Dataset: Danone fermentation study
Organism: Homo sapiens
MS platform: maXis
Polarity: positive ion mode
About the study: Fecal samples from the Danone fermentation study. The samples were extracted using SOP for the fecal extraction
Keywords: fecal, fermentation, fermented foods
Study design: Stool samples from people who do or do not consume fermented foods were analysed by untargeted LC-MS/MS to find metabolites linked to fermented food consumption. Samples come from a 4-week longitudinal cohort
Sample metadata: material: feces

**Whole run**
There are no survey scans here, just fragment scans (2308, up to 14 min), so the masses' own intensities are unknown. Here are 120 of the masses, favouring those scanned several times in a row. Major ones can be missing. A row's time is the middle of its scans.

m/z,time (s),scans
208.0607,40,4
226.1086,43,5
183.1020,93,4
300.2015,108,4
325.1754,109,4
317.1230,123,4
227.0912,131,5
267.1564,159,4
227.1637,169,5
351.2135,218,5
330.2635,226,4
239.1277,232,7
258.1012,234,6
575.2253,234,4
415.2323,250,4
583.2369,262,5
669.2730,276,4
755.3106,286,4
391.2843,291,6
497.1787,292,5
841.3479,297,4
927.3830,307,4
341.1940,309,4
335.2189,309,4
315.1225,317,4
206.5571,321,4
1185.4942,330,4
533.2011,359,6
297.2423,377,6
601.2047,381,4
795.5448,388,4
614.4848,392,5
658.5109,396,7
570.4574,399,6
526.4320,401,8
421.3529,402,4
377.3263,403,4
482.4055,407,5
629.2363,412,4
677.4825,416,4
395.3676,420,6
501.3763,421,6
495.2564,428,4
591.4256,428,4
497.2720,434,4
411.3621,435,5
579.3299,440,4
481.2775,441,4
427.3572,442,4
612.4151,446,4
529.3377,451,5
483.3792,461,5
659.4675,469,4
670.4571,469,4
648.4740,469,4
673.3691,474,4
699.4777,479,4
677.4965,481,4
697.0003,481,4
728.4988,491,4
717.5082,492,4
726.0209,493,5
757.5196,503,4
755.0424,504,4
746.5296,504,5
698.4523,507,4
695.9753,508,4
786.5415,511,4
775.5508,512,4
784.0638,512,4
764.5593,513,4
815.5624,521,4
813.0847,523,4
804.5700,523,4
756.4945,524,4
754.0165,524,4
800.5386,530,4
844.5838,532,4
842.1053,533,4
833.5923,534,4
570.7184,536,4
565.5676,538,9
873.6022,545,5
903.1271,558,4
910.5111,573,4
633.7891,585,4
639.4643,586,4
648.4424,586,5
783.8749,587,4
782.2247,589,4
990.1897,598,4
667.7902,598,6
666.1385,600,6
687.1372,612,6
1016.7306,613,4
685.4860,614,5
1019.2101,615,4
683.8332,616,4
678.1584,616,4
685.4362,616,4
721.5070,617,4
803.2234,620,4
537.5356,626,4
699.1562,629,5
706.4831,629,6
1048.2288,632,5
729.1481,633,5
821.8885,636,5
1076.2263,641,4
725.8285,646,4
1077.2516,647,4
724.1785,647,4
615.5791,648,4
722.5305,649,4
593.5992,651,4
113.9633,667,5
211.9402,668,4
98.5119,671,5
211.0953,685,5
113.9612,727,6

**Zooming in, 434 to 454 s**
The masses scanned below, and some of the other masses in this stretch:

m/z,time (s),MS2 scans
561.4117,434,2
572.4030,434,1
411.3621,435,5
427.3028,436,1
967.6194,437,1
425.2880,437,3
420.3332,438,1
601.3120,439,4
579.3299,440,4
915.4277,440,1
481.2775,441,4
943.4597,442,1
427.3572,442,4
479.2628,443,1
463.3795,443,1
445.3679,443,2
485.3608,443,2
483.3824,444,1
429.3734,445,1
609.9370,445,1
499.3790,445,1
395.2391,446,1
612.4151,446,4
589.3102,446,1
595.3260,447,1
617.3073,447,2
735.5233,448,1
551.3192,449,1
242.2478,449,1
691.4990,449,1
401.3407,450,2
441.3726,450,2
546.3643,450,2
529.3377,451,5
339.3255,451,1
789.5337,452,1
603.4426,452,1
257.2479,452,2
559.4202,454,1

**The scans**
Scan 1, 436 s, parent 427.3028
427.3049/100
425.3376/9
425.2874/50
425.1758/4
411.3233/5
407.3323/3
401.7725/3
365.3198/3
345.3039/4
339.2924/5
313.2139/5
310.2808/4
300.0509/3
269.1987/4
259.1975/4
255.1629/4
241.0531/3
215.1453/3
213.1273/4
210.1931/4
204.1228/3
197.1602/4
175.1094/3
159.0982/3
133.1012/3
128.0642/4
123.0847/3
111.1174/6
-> By mass alone: 133.1012 C10H13+, 111.1174 C8H15+. Formula: undetermined. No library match.

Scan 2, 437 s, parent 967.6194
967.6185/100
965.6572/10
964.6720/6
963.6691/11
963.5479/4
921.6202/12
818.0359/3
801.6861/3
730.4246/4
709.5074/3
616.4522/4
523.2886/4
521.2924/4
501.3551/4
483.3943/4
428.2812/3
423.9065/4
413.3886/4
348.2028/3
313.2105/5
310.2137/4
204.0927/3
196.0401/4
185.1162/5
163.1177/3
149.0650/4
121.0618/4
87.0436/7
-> By mass alone: 87.0436 C4H7O2+. Formula: undetermined. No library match.

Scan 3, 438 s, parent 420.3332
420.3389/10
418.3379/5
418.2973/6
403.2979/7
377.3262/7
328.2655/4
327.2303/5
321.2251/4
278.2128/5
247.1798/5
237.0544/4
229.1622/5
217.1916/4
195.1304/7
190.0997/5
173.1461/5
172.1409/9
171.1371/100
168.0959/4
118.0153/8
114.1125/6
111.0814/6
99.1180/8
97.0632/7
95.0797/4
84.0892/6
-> [M+NH4]+ of C22H42O6; a weak lead is Triethylene glycol bis(2-ethylhexanoate), CCCCC(CC)C(=O)OCCOCCOCCOC(=O)C(CC)CCCC or something close to it. A better scan would help confirm this. Confidence 0.53.
Assigned peaks: 377.3262 C21H45O5+ | 171.1371 C10H19O2+
Possible structures for C22H42O6 [M+NH4]+ (probability): Triethylene glycol bis(2-ethylhexanoate), CCCCC(CC)C(=O)OCCOCCOCCOC(=O)C(CC)CCCC 0.11 | none of these 0.89

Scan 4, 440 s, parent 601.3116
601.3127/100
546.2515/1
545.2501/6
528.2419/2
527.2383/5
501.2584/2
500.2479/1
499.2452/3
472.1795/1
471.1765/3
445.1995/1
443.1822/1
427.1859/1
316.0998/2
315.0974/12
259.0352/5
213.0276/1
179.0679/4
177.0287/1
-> C28H51NaO10P+; most likely C28H51O10P as [M+Na]+. No structure assigned. Confidence 0.84.
Assigned peaks: 601.3127 C28H51NaO10P+ (precursor) | 545.2501 C24H43NaO10P+ | 527.2383 C24H41NaO9P+ | 471.1765 C20H33NaO9P+ | 445.1995 C21H34O8P+ | 443.1822 C19H33NaO8P+ | 427.1859 C19H33NaO7P+ | 213.0276 C7H11NaO4P+ | 179.0679 C8H12NaO3+ | 177.0287 C4H11NaO4P+

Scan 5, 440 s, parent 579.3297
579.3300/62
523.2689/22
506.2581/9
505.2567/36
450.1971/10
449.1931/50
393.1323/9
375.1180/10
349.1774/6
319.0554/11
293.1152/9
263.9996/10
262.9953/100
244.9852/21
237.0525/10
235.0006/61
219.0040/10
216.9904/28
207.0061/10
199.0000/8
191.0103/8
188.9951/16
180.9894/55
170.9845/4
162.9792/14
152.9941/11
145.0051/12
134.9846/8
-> Appears at about the same time as scan 4, and the two masses fit one molecule, C28H51O10P, as [M+Na]+ there and [M+H]+ here. So this ion is probably C28H52O10P+.
Assigned peaks: 579.3300 C28H52O10P+ (precursor) | 523.2689 C24H44O10P+ | 505.2567 C24H42O9P+ | 449.1931 C20H34O9P+ | 393.1323 C16H26O9P+ | 349.1774 C16H30O6P+ | 293.1152 C12H22O6P+ | 262.9953 C8H8O8P+ | 244.9852 C8H6O7P+ | 237.0525 C8H14O6P+ | 235.0006 C7H8O7P+ | 219.0040 C7H8O6P+ | 216.9904 C7H6O6P+ | 207.0061 C6H8O6P+ | 199.0000 C4H8O7P+ | 191.0103 C6H8O5P+ | 188.9951 C6H6O5P+ | 180.9894 C4H6O6P+ | 170.9845 C6H4O4P+ | 162.9792 C4H4O5P+ | 152.9941 C3H6O5P+ | 145.0051 C5H6O3P+ | 134.9846 C3H4O4P+

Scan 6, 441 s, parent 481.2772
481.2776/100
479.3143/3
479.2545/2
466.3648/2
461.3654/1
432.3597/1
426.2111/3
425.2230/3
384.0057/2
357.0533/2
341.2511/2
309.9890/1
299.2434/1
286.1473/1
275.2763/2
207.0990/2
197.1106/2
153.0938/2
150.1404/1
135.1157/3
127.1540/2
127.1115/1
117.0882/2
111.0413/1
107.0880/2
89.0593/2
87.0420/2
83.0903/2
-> Ion formula probably C24H42NaO8+. This ion alone may not settle the call.

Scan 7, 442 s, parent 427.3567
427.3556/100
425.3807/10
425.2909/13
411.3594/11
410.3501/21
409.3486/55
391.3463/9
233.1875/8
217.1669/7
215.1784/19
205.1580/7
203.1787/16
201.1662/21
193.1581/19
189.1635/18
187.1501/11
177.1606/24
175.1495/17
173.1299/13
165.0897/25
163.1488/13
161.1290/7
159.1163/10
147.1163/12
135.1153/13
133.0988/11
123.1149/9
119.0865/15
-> Composition C29H47O2+; not identified further. A better scan would help confirm this.

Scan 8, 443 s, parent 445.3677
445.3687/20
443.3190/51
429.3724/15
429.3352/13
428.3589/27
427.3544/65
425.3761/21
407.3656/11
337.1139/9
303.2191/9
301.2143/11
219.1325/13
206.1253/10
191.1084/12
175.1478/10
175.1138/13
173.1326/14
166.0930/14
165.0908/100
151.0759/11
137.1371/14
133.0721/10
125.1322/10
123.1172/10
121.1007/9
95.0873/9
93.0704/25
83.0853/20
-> Ion formula probably C29H49O3+. Confidence 0.89. Class: Prenol lipids.
Assigned peaks: 445.3687 C29H49O3+ (precursor) | 429.3352 C28H45O3+ | 427.3544 C29H47O2+ | 301.2143 C20H29O2+ | 175.1478 C13H19+ | 173.1326 C13H17+ | 165.0908 C10H13O2+ | 151.0759 C9H11O2+ | 125.1322 C9H17+ | 123.1172 C9H15+ | 121.1007 C9H13+ | 93.0704 C7H9+ | 83.0853 C6H11+

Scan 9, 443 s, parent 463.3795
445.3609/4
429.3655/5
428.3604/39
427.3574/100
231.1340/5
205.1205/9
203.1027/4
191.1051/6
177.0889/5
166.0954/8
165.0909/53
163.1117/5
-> Ion formula probably C29H51O4+. A better scan would help confirm this. Confidence 0.82.
Assigned peaks: 427.3574 C29H47O2+ | 165.0909 C10H13O2+ | 163.1117 C11H15O+

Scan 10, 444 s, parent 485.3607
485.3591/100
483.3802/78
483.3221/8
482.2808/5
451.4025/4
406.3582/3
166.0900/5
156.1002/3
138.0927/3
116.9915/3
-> Ion formula probably C31H49O4+. A better scan would help confirm this.

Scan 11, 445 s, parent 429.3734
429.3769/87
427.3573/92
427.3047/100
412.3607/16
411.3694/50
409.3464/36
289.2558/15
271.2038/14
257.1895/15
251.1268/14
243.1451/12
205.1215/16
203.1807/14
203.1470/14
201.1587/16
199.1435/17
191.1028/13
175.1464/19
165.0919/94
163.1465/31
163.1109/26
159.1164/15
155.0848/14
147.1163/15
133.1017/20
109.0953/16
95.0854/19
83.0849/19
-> By mass alone: 159.1164 C12H15+, 155.0848 C12H11+, 147.1163 C11H15+, 133.1017 C10H13+, 95.0854 C7H11+, 83.0849 C6H11+. Formula: undetermined. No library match.

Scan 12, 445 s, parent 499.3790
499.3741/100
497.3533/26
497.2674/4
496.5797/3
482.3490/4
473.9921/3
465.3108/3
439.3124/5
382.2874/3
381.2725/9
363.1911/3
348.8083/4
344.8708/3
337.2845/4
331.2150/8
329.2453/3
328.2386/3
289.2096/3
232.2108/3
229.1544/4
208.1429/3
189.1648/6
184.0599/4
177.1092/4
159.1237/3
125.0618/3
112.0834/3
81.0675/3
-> Ion formula probably C30H52NaO4+. A better scan would help confirm this.

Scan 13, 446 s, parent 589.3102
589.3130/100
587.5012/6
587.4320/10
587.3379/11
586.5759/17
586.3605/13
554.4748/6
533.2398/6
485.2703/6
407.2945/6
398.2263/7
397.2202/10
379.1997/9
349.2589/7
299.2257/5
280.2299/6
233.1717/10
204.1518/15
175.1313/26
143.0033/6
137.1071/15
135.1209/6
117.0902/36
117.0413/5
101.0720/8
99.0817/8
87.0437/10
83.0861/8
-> By mass alone: 137.1071 C8H13N2+, 87.0437 C4H7O2+, 83.0861 C6H11+. Formula: undetermined. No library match.

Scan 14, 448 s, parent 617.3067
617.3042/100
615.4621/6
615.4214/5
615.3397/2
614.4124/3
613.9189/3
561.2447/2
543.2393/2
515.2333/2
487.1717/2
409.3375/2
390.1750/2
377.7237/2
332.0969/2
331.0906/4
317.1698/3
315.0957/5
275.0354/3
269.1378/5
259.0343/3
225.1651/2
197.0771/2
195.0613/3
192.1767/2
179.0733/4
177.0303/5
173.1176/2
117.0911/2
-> Losses from the precursor: C4H8 to 561.2447. By mass alone: 173.1176 C9H17O3+, 117.0911 C6H13O2+. Formula: undetermined. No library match.

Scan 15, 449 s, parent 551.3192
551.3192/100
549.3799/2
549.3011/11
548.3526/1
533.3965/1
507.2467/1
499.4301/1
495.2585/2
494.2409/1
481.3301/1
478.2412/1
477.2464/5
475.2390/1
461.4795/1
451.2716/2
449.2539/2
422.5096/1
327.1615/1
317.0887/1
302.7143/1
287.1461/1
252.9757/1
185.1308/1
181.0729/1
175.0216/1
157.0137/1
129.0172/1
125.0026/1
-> Ion formula probably C28H48NaO9+. This ion alone may not settle the call.

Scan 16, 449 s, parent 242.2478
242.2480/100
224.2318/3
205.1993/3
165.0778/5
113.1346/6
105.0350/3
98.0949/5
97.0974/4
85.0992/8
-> Composition C15H32NO+; not identified further. A better scan would help confirm this.

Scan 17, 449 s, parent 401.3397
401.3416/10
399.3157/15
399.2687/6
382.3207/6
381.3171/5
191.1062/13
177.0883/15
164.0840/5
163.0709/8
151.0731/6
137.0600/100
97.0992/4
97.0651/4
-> Ion formula probably C27H45O2+. A better scan would help confirm this. Confidence 0.76.
Assigned peaks: 401.3416 C27H45O2+ (precursor) | 191.1062 C12H15O2+ | 137.0600 C8H9O2+ | 97.0651 C6H9O+

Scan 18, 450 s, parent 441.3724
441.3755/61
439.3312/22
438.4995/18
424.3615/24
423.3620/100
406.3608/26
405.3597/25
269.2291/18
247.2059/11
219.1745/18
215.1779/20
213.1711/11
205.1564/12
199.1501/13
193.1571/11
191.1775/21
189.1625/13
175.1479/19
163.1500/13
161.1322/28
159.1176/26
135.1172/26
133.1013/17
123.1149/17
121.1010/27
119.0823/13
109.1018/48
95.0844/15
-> Losses from the precursor: H2O to 423.3620. Tentative formulas, best first: C30H49O2+, score 0.95. Assuming C30H49O2+: fragment formulas: 423.3620 C30H47O+, 247.2059 C17H27O+, 219.1745 C15H23O+, 175.1479 C13H19+, 161.1322 C12H17+, 159.1176 C12H15+, 135.1172 C10H15+, 133.1013 C10H13+, 121.1010 C9H13+, 109.1018 C8H13+. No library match.

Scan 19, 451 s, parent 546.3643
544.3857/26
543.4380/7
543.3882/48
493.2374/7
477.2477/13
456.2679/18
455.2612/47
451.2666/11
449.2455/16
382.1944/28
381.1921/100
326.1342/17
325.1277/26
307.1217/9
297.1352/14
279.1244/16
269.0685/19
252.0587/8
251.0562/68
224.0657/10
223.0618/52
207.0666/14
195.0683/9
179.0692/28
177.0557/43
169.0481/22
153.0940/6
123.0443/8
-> Ion formula probably C28H52NO9+. This ion alone may not settle the call.

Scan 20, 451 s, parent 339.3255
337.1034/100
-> Composition C22H43O2+; not identified further. A better scan would help confirm this. Some main peaks are unassigned, so the spectrum may be mixed.

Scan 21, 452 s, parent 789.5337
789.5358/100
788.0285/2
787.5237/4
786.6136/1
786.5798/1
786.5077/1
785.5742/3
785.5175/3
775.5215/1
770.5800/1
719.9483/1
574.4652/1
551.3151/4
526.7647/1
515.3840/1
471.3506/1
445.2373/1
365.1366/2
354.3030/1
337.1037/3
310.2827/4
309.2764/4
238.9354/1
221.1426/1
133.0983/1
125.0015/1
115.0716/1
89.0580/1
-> Composition C40H78NaO13+; not identified further. This ion alone may not settle the call.

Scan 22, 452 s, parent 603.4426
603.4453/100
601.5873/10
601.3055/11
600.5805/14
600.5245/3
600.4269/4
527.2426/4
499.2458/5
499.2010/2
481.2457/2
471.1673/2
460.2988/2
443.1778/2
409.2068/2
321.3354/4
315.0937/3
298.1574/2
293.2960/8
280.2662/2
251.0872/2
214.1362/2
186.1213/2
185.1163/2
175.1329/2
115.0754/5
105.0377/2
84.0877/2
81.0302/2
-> By mass alone: 115.0754 C6H11O2+. Formula: undetermined. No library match.

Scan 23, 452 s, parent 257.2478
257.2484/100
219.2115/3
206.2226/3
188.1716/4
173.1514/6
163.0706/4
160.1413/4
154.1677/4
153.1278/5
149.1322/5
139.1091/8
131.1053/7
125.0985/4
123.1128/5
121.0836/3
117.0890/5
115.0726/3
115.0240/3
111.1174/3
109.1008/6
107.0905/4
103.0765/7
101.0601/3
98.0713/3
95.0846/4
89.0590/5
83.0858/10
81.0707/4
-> Composition C16H33O2+; not identified further.

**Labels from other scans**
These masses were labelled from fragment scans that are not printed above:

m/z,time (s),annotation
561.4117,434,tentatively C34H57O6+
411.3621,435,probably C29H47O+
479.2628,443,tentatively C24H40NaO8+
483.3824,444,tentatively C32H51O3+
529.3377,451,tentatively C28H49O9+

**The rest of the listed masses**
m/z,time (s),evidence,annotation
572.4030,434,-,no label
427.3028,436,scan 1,no label
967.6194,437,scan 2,no label
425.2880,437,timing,"probably [M+Na]+ of the molecule that gives 420.3332 (tentatively Triethylene glycol bis(2-ethylhexanoate) or an isomer), usually a lab contaminant"
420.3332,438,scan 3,"tentatively Triethylene glycol bis(2-ethylhexanoate) or an isomer, C22H42O6 [M+NH4]+, usually a lab contaminant"
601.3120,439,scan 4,probably C28H51O10P [M+Na]+
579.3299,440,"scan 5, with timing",probably [M+H]+ of the molecule that gives 601.3120 (C28H51O10P)
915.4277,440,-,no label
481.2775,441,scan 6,tentatively C24H42NaO8+
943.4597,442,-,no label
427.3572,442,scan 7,probably C29H47O2+
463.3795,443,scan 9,tentatively C29H51O4+
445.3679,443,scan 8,tentatively C29H49O3+
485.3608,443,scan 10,tentatively C31H49O4+
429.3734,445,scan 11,no label
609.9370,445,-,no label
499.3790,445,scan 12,tentatively C30H52NaO4+
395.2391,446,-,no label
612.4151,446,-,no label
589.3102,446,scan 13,no label
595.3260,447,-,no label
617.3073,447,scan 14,no label
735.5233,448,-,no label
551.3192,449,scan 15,tentatively C28H48NaO9+
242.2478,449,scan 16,probably C15H32NO+
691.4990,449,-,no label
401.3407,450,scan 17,tentatively C27H45O2+
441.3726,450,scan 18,no label
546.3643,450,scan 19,tentatively C28H52NO9+
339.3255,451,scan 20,probably C22H43O2+ (the spectrum may be mixed)
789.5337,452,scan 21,probably C40H78NaO13+
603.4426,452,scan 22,no label
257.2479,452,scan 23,probably C16H33O2+
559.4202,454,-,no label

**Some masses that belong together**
- At 438 s, 2 masses probably come from one molecule, tentatively Triethylene glycol bis(2-ethylhexanoate) or an isomer (C22H42O6), usually a lab contaminant: 420.3332 [M+NH4]+ and 425.2880 [M+Na]+.
- At 439 s, 2 masses probably come from one molecule, C28H51O10P: 601.3120 [M+Na]+ and 579.3299 [M+H]+.